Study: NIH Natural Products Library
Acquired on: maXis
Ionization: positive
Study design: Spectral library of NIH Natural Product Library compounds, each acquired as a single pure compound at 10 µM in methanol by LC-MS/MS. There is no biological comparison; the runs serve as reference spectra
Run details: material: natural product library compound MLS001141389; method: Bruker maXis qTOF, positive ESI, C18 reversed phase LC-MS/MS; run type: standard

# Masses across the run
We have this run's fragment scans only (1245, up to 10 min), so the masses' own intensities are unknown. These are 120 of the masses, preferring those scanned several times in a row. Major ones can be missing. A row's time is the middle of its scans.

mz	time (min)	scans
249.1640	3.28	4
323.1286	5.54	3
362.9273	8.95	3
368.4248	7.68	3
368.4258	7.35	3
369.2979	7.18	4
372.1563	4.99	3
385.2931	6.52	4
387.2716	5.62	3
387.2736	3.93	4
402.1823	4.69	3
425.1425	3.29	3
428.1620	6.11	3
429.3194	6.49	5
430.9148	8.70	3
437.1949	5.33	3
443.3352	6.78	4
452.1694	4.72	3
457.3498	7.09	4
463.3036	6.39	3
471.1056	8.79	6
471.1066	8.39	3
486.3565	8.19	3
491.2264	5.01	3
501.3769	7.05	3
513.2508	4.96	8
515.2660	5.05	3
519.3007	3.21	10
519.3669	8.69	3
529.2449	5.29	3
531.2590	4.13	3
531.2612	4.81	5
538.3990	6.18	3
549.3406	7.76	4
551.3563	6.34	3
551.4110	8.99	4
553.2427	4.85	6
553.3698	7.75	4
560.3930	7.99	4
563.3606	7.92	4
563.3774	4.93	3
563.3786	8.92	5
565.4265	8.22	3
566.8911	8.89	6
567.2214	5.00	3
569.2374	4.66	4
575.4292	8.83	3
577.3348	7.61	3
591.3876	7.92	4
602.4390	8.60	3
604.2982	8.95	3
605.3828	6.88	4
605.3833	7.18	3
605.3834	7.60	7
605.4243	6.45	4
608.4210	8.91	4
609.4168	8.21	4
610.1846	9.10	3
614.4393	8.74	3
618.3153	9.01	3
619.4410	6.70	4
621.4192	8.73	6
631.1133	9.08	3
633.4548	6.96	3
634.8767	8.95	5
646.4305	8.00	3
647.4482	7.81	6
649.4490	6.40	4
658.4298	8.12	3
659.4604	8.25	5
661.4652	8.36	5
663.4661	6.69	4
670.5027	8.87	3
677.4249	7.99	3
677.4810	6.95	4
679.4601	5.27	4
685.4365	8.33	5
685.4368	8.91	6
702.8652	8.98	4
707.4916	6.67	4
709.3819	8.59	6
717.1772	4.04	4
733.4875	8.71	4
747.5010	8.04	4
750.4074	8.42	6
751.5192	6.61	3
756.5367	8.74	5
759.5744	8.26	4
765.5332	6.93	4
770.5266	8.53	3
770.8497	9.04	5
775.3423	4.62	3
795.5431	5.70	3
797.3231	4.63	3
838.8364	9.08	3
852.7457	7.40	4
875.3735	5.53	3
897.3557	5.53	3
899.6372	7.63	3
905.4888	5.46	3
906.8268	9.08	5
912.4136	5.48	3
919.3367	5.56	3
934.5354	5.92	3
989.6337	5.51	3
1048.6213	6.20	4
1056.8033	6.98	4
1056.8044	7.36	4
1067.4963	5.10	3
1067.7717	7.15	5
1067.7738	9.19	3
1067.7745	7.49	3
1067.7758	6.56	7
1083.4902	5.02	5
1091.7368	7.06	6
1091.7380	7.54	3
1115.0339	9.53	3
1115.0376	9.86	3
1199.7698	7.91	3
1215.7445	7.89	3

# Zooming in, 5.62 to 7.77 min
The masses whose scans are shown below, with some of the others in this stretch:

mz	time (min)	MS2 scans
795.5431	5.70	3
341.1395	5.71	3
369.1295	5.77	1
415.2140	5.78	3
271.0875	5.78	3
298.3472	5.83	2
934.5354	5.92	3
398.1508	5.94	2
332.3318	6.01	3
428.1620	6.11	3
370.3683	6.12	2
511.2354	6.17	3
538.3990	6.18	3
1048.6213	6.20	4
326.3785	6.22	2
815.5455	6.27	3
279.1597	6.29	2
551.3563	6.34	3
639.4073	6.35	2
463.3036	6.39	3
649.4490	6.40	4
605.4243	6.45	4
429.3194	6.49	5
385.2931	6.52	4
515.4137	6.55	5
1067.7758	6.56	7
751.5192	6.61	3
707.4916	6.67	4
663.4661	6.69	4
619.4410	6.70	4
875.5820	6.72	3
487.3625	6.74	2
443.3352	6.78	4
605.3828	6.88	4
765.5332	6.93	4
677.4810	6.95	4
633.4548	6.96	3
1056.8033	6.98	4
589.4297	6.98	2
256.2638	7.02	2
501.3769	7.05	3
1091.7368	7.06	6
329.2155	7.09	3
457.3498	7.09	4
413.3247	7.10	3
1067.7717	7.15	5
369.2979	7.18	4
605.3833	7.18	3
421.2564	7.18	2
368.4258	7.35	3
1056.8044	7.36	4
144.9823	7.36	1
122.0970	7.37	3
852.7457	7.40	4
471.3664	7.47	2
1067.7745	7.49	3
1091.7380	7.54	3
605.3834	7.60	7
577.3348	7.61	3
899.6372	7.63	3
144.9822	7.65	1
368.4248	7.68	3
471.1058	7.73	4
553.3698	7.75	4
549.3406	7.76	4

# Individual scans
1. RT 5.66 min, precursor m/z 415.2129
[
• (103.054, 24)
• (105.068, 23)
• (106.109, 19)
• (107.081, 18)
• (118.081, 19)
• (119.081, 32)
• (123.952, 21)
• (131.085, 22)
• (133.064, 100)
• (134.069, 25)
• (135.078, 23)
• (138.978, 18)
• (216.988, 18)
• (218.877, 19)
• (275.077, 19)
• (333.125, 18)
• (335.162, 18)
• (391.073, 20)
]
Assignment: Best ion formula, uncertain: C24H31O6+. This scan alone may not settle the call. Much of the strong signal is not assigned to this ion.

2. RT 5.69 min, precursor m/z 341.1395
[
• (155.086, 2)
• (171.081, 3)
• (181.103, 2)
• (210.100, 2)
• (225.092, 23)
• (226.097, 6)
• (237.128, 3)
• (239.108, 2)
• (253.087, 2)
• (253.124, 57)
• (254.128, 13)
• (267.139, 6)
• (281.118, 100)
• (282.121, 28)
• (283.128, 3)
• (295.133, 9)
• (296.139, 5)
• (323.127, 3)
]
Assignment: [M+H]+ of C20H20O5; best candidate, uncertain: Cc1c(CCC(=O)O)c(=O)oc2c(C)c3oc4c(c3cc12)CCCC4. Confidence 0.66. Likely class: Coumarins and derivatives.
Possible structures for C20H20O5 [M+H]+ (probability): Cc1c(CCC(=O)O)c(=O)oc2c(C)c3oc4c(c3cc12)CCCC4 0.66; something else 0.34
Assigned peaks: 225.092 C15H13O2+; 253.124 C17H17O2+ (loss of C3H4O3); 267.139 C18H19O2+ (loss of C2H2O3); 281.118 C18H17O3+ (loss of C2H4O2); 295.133 C19H19O3+ (loss of CH2O2)

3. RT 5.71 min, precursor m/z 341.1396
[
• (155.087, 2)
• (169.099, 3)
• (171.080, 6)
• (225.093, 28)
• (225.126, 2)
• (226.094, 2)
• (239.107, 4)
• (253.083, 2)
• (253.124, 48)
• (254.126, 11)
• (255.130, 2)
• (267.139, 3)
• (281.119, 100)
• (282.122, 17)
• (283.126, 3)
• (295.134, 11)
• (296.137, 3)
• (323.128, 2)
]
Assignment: [M+H]+ of C20H20O5; best candidate, uncertain: Cc1c(CCC(=O)O)c(=O)oc2c(C)c3oc4c(c3cc12)CCCC4. Confidence 0.67. Likely class: Coumarins and derivatives.
Possible structures for C20H20O5 [M+H]+ (probability): Cc1c(CCC(=O)O)c(=O)oc2c(C)c3oc4c(c3cc12)CCCC4 0.67; something else 0.33
Assigned peaks: 171.080 C12H11O+; 225.093 C15H13O2+; 253.124 C17H17O2+ (loss of C3H4O3); 281.119 C18H17O3+ (loss of C2H4O2); 295.134 C19H19O3+ (loss of CH2O2)

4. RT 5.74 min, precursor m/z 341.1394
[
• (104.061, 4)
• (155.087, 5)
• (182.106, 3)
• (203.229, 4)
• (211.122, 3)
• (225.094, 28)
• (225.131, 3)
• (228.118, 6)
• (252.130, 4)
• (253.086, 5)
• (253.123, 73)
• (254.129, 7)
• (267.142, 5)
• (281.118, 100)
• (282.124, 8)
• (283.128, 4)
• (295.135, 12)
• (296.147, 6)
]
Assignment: [M+H]+ of C20H20O5; best candidate, uncertain: Cc1c(CCC(=O)O)c(=O)oc2c(C)c3oc4c(c3cc12)CCCC4. Confidence 0.65.
Possible structures for C20H20O5 [M+H]+ (probability): Cc1c(CCC(=O)O)c(=O)oc2c(C)c3oc4c(c3cc12)CCCC4 0.65; something else 0.35
Assigned peaks: 155.087 C12H11+; 225.094 C15H13O2+; 253.086 C16H13O3+ (loss of C4H8O2); 253.123 C17H17O2+ (loss of C3H4O3); 267.142 C18H19O2+ (loss of C2H2O3); 281.118 C18H17O3+ (loss of C2H4O2); 295.135 C19H19O3+ (loss of CH2O2)

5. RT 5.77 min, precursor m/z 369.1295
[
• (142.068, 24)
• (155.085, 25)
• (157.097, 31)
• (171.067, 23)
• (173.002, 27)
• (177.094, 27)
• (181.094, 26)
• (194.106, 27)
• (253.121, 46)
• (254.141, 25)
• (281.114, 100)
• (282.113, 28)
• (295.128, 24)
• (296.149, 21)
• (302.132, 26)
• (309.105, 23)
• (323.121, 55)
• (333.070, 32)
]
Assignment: Losses from the precursor: C2H2O3 to 295.128. Candidate ion formulas, none certain: C20H21N2O3S+ 0.17. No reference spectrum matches.

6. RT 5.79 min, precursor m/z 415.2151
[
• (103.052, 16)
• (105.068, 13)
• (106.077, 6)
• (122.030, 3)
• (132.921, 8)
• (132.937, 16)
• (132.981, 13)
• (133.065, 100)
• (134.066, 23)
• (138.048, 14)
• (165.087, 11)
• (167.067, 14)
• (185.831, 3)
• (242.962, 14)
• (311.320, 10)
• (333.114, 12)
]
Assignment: Best ion formula, uncertain: C24H31O6+. This scan alone may not settle the call. Much of the strong signal is not assigned to this ion.

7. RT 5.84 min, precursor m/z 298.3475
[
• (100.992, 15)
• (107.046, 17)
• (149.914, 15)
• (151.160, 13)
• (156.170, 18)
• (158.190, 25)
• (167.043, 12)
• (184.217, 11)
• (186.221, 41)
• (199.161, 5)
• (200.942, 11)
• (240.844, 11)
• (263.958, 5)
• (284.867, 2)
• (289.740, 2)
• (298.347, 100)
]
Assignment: Best ion formula, uncertain: C20H44N+.

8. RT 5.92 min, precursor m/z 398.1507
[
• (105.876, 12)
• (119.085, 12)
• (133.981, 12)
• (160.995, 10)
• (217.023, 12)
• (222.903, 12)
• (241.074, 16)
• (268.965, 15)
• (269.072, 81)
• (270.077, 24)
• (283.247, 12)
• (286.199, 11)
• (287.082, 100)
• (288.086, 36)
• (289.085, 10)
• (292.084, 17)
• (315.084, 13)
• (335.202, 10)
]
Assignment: Best ion formula, uncertain: C24H20N3O3+. Confidence 0.58.
Possible structures for C24H19N3O3 [M+H]+ (probability): O=C(NCC1CCCO1)c1cc2c3ccccc3n3c(=O)c4ccccc4c(n1)c23 0.31; something else 0.69
Assigned peaks: 119.085 C9H11+; 287.082 C18H11N2O2+

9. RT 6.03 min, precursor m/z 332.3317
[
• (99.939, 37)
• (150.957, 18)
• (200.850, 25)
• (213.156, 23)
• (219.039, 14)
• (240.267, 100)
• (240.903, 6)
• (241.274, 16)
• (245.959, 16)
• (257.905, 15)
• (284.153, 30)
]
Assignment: [M]+ of C23H42N; a weak lead is Benzyl-dimethyl-tetradecylammonium, CCCCCCCCCCCCCC[N+](C)(C)Cc1ccccc1 or something close to it.

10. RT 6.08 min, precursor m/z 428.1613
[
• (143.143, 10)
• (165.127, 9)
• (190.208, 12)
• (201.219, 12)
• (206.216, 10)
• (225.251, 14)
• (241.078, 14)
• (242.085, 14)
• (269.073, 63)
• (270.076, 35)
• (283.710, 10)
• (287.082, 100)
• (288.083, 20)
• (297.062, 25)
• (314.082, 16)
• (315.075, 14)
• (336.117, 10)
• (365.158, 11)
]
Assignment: Candidate ion formulas, none certain: C22H26N3O4S+ 0.13. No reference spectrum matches.

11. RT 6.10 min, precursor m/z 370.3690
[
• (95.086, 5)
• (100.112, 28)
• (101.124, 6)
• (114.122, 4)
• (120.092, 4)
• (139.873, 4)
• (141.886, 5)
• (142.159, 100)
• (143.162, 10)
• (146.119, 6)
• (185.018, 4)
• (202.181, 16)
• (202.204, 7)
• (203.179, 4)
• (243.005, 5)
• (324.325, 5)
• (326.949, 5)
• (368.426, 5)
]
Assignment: Best ion formula, uncertain: C23H48NO2+. This scan alone may not settle the call. Confidence 0.82.
Assigned peaks: 95.086 C7H11+; 100.112 C6H14N+; 142.159 C9H20N+; 146.119 C7H16NO2+; 202.181 C11H24NO2+; 203.179 C15H23+; 324.325 C21H42NO+ (loss of C2H6O)

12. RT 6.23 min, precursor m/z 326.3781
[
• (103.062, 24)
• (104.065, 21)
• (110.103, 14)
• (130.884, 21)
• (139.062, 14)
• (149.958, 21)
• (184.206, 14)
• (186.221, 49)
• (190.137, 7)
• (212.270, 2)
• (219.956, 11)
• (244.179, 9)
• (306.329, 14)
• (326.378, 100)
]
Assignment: [M]+ of C22H48N; probably Didecyl-dimethylammonium, CCCCCCCCCC[N+](C)(C)CCCCCCCCCC or a near isomer.

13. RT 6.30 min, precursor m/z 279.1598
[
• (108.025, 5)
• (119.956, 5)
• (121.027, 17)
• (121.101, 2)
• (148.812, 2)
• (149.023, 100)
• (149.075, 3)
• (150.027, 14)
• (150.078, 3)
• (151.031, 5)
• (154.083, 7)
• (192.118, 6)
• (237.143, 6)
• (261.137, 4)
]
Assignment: Likely formula C16H22O4 ([M+H]+, ion C16H23O4+). This scan alone may not settle the call. Confidence 0.88.
Possible structures for C16H22O4 [M+H]+ (probability): Dibutyl phthalate, CCCCOC(=O)c1ccccc1C(=O)OCCCC 0.39; Diisobutyl phthalate, CC(C)COC(=O)c1ccccc1C(=O)OCC(C)C 0.07; something else 0.54
Assigned peaks: 121.027 C7H5O2+; 149.023 C8H5O3+

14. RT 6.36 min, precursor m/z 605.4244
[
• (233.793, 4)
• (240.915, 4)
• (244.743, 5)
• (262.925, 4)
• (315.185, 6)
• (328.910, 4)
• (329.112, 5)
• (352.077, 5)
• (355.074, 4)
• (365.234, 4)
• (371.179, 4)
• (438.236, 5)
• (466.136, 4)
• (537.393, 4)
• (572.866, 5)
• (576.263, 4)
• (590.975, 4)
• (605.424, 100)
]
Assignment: Best ion formula, uncertain: C30H62NaO10+. Another ion of the same compound would help confirm this.

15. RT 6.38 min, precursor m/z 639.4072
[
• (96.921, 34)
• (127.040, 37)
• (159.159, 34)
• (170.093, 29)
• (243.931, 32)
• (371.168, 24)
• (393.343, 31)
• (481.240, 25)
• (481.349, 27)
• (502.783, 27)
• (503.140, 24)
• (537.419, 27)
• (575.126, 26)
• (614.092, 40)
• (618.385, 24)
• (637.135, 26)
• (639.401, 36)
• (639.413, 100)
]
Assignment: By mass alone: 159.159 C7H19N4+. Formula: undetermined. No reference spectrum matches.

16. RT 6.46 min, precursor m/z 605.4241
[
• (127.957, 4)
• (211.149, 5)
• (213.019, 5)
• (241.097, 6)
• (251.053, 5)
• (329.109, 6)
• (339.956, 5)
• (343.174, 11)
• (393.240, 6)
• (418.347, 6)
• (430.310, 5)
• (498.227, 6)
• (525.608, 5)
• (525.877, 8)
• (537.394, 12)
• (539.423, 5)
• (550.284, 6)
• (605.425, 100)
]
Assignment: Best ion formula, uncertain: C30H62NaO10+. Another ion of the same compound would help confirm this.

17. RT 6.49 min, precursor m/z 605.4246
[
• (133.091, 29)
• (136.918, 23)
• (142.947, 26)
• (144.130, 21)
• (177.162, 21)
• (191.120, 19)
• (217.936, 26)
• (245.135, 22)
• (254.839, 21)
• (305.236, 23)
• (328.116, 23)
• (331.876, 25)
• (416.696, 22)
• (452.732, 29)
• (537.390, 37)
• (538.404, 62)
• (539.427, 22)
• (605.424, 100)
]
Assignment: Best ion formula, uncertain: C30H62NaO10+. Another ion of the same compound would help confirm this. Much of the strong signal is not assigned to this ion.

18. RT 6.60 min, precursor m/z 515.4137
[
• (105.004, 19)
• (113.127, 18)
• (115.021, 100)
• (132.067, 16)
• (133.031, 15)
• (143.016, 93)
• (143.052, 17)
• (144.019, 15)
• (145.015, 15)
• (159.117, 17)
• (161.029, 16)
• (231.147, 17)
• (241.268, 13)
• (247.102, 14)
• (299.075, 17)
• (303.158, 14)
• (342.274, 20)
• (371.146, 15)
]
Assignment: Best ion formula, uncertain: C30H59O4S+. Confidence 0.68.
Assigned peaks: 115.021 C5H7OS+; 143.016 C6H7O2S+; 143.052 C7H11OS+; 159.117 C12H15+; 161.029 C6H9O3S+; 247.102 C11H19O4S+

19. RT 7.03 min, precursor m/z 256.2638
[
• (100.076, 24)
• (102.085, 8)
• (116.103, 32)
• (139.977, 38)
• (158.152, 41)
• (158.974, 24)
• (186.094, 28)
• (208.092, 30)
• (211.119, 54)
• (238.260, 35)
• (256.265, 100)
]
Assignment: The ion is C16H34NO+. This scan alone may not settle the call. Much of the strong signal is not assigned to this ion.

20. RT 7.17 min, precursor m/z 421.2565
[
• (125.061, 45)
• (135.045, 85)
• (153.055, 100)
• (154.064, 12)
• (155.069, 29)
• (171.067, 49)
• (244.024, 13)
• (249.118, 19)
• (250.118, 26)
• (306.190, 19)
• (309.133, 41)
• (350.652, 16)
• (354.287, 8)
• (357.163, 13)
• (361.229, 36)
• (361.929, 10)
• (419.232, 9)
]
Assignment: Best ion formula, uncertain: C24H37O6+. Confidence 0.64.
Assigned peaks: 125.061 C7H9O2+; 135.045 C8H7O2+; 153.055 C8H9O3+; 171.067 C8H11O4+; 309.133 C16H21O6+

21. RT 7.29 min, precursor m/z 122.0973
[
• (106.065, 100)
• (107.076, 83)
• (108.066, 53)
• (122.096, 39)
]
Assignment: The ion is C8H12N+. This scan alone may not settle the call.

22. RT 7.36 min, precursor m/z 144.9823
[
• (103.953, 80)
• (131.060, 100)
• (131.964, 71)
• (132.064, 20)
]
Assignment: Best ion formula, uncertain: C2H7ClO3P+. This scan alone may not settle the call. Much of the strong signal is not assigned to this ion.

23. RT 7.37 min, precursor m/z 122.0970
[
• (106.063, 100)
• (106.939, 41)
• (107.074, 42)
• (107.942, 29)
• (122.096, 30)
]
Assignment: Likely formula C8H11N ([M+H]+, ion C8H12N+). Much of the strong signal is not assigned to this ion.

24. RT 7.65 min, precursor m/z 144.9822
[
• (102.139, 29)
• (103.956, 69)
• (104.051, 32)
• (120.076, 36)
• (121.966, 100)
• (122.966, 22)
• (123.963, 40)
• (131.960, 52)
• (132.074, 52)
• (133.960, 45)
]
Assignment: Likely inorganic or metal-containing ion. This scan alone may not settle the call. Confidence 0.71.

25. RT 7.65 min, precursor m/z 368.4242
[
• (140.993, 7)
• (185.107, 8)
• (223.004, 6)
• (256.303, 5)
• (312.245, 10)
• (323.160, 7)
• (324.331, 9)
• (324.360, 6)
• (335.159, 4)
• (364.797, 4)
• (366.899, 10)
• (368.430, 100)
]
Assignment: Best ion formula, uncertain: C25H54N+.

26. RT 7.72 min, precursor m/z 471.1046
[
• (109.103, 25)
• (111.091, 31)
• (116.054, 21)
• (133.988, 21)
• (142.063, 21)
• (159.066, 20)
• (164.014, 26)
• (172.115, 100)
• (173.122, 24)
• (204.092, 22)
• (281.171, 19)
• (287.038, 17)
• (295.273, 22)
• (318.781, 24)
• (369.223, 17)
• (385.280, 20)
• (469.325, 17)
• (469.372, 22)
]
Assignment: By mass alone: 109.103 C8H13+. Candidate ion formulas, none certain: C19H23N2O10S+ 0.11. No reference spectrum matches.

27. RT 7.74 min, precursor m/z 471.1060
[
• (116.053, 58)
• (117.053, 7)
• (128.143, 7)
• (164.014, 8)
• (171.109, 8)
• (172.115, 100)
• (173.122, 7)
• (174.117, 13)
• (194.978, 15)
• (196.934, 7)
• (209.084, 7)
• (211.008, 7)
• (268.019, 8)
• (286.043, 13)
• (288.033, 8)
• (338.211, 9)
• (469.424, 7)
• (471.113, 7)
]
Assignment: By mass alone: 128.143 C8H18N+. Candidate ion formulas, none certain: C19H23N2O10S+ 0.10. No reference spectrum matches.

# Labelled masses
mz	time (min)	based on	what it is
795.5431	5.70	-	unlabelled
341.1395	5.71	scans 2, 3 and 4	tentatively Cc1c(CCC(=O)O)c(=O)oc2c(C)c3oc4c(c3cc12)CCCC4, C20H20O5 [M+H]+
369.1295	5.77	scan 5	unlabelled
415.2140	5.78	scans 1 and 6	tentatively C24H31O6+ (the spectrum may be mixed)
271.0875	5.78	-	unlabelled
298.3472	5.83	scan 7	tentatively C20H44N+
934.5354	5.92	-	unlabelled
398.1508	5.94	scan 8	tentatively C24H20N3O3+
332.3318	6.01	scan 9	tentatively Benzyl-dimethyl-tetradecylammonium or an isomer, C23H42N [M]+, usually a lab contaminant
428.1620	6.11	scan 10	unlabelled
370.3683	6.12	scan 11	tentatively C23H48NO2+
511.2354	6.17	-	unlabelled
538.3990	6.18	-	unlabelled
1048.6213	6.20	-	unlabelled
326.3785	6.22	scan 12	likely Didecyl-dimethylammonium or an isomer, C22H48N [M]+, usually a lab contaminant
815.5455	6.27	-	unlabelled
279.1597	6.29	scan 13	probably C16H22O4 [M+H]+
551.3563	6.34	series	likely an ethoxylated polymer, one of a series with steps of C2H4O
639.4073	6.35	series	likely an ethoxylated polymer, one of a series with steps of C2H4O
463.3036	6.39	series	likely an ethoxylated polymer, one of a series with steps of C2H4O
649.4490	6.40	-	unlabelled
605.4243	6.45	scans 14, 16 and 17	tentatively C30H62NaO10+
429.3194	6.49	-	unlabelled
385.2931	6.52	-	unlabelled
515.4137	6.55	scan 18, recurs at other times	tentatively C30H59O4S+ (perhaps background, or a peak's tail)
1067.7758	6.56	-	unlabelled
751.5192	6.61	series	likely an ethoxylated polymer, one of a series with steps of C2H4O
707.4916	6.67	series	likely an ethoxylated polymer, one of a series with steps of C2H4O
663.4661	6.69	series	likely an ethoxylated polymer, one of a series with steps of C2H4O
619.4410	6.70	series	likely an ethoxylated polymer, one of a series with steps of C2H4O
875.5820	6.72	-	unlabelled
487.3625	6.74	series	likely an ethoxylated polymer, one of a series with steps of C2H4O
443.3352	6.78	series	likely an ethoxylated polymer, one of a series with steps of C2H4O
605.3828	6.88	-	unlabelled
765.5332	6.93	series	likely an ethoxylated polymer, one of a series with steps of C2H4O
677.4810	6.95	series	likely an ethoxylated polymer, one of a series with steps of C2H4O
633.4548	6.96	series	likely an ethoxylated polymer, one of a series with steps of C2H4O
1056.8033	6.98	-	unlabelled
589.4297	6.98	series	likely an ethoxylated polymer, one of a series with steps of C2H4O
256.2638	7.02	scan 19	probably C16H34NO+ (the spectrum may be mixed)
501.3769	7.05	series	likely an ethoxylated polymer, one of a series with steps of C2H4O
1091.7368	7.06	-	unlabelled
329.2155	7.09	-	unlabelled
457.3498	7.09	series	likely an ethoxylated polymer, one of a series with steps of C2H4O
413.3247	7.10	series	likely an ethoxylated polymer, one of a series with steps of C2H4O
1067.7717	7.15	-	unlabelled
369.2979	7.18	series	likely an ethoxylated polymer, one of a series with steps of C2H4O
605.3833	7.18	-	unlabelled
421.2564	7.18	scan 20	tentatively C24H37O6+
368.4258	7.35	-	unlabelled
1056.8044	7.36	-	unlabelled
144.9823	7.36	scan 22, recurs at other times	tentatively C2H7ClO3P+ (the spectrum may be mixed) (perhaps background, or a peak's tail)
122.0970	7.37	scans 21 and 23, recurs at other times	probably C8H11N [M+H]+ (the spectrum may be mixed) (perhaps background, or a peak's tail)
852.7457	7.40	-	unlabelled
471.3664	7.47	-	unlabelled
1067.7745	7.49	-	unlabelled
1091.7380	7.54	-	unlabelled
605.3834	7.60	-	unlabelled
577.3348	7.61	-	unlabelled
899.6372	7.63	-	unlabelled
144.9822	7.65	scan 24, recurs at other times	probably an inorganic or metal-containing ion (perhaps background, or a peak's tail)
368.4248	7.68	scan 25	tentatively C25H54N+
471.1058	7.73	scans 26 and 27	unlabelled
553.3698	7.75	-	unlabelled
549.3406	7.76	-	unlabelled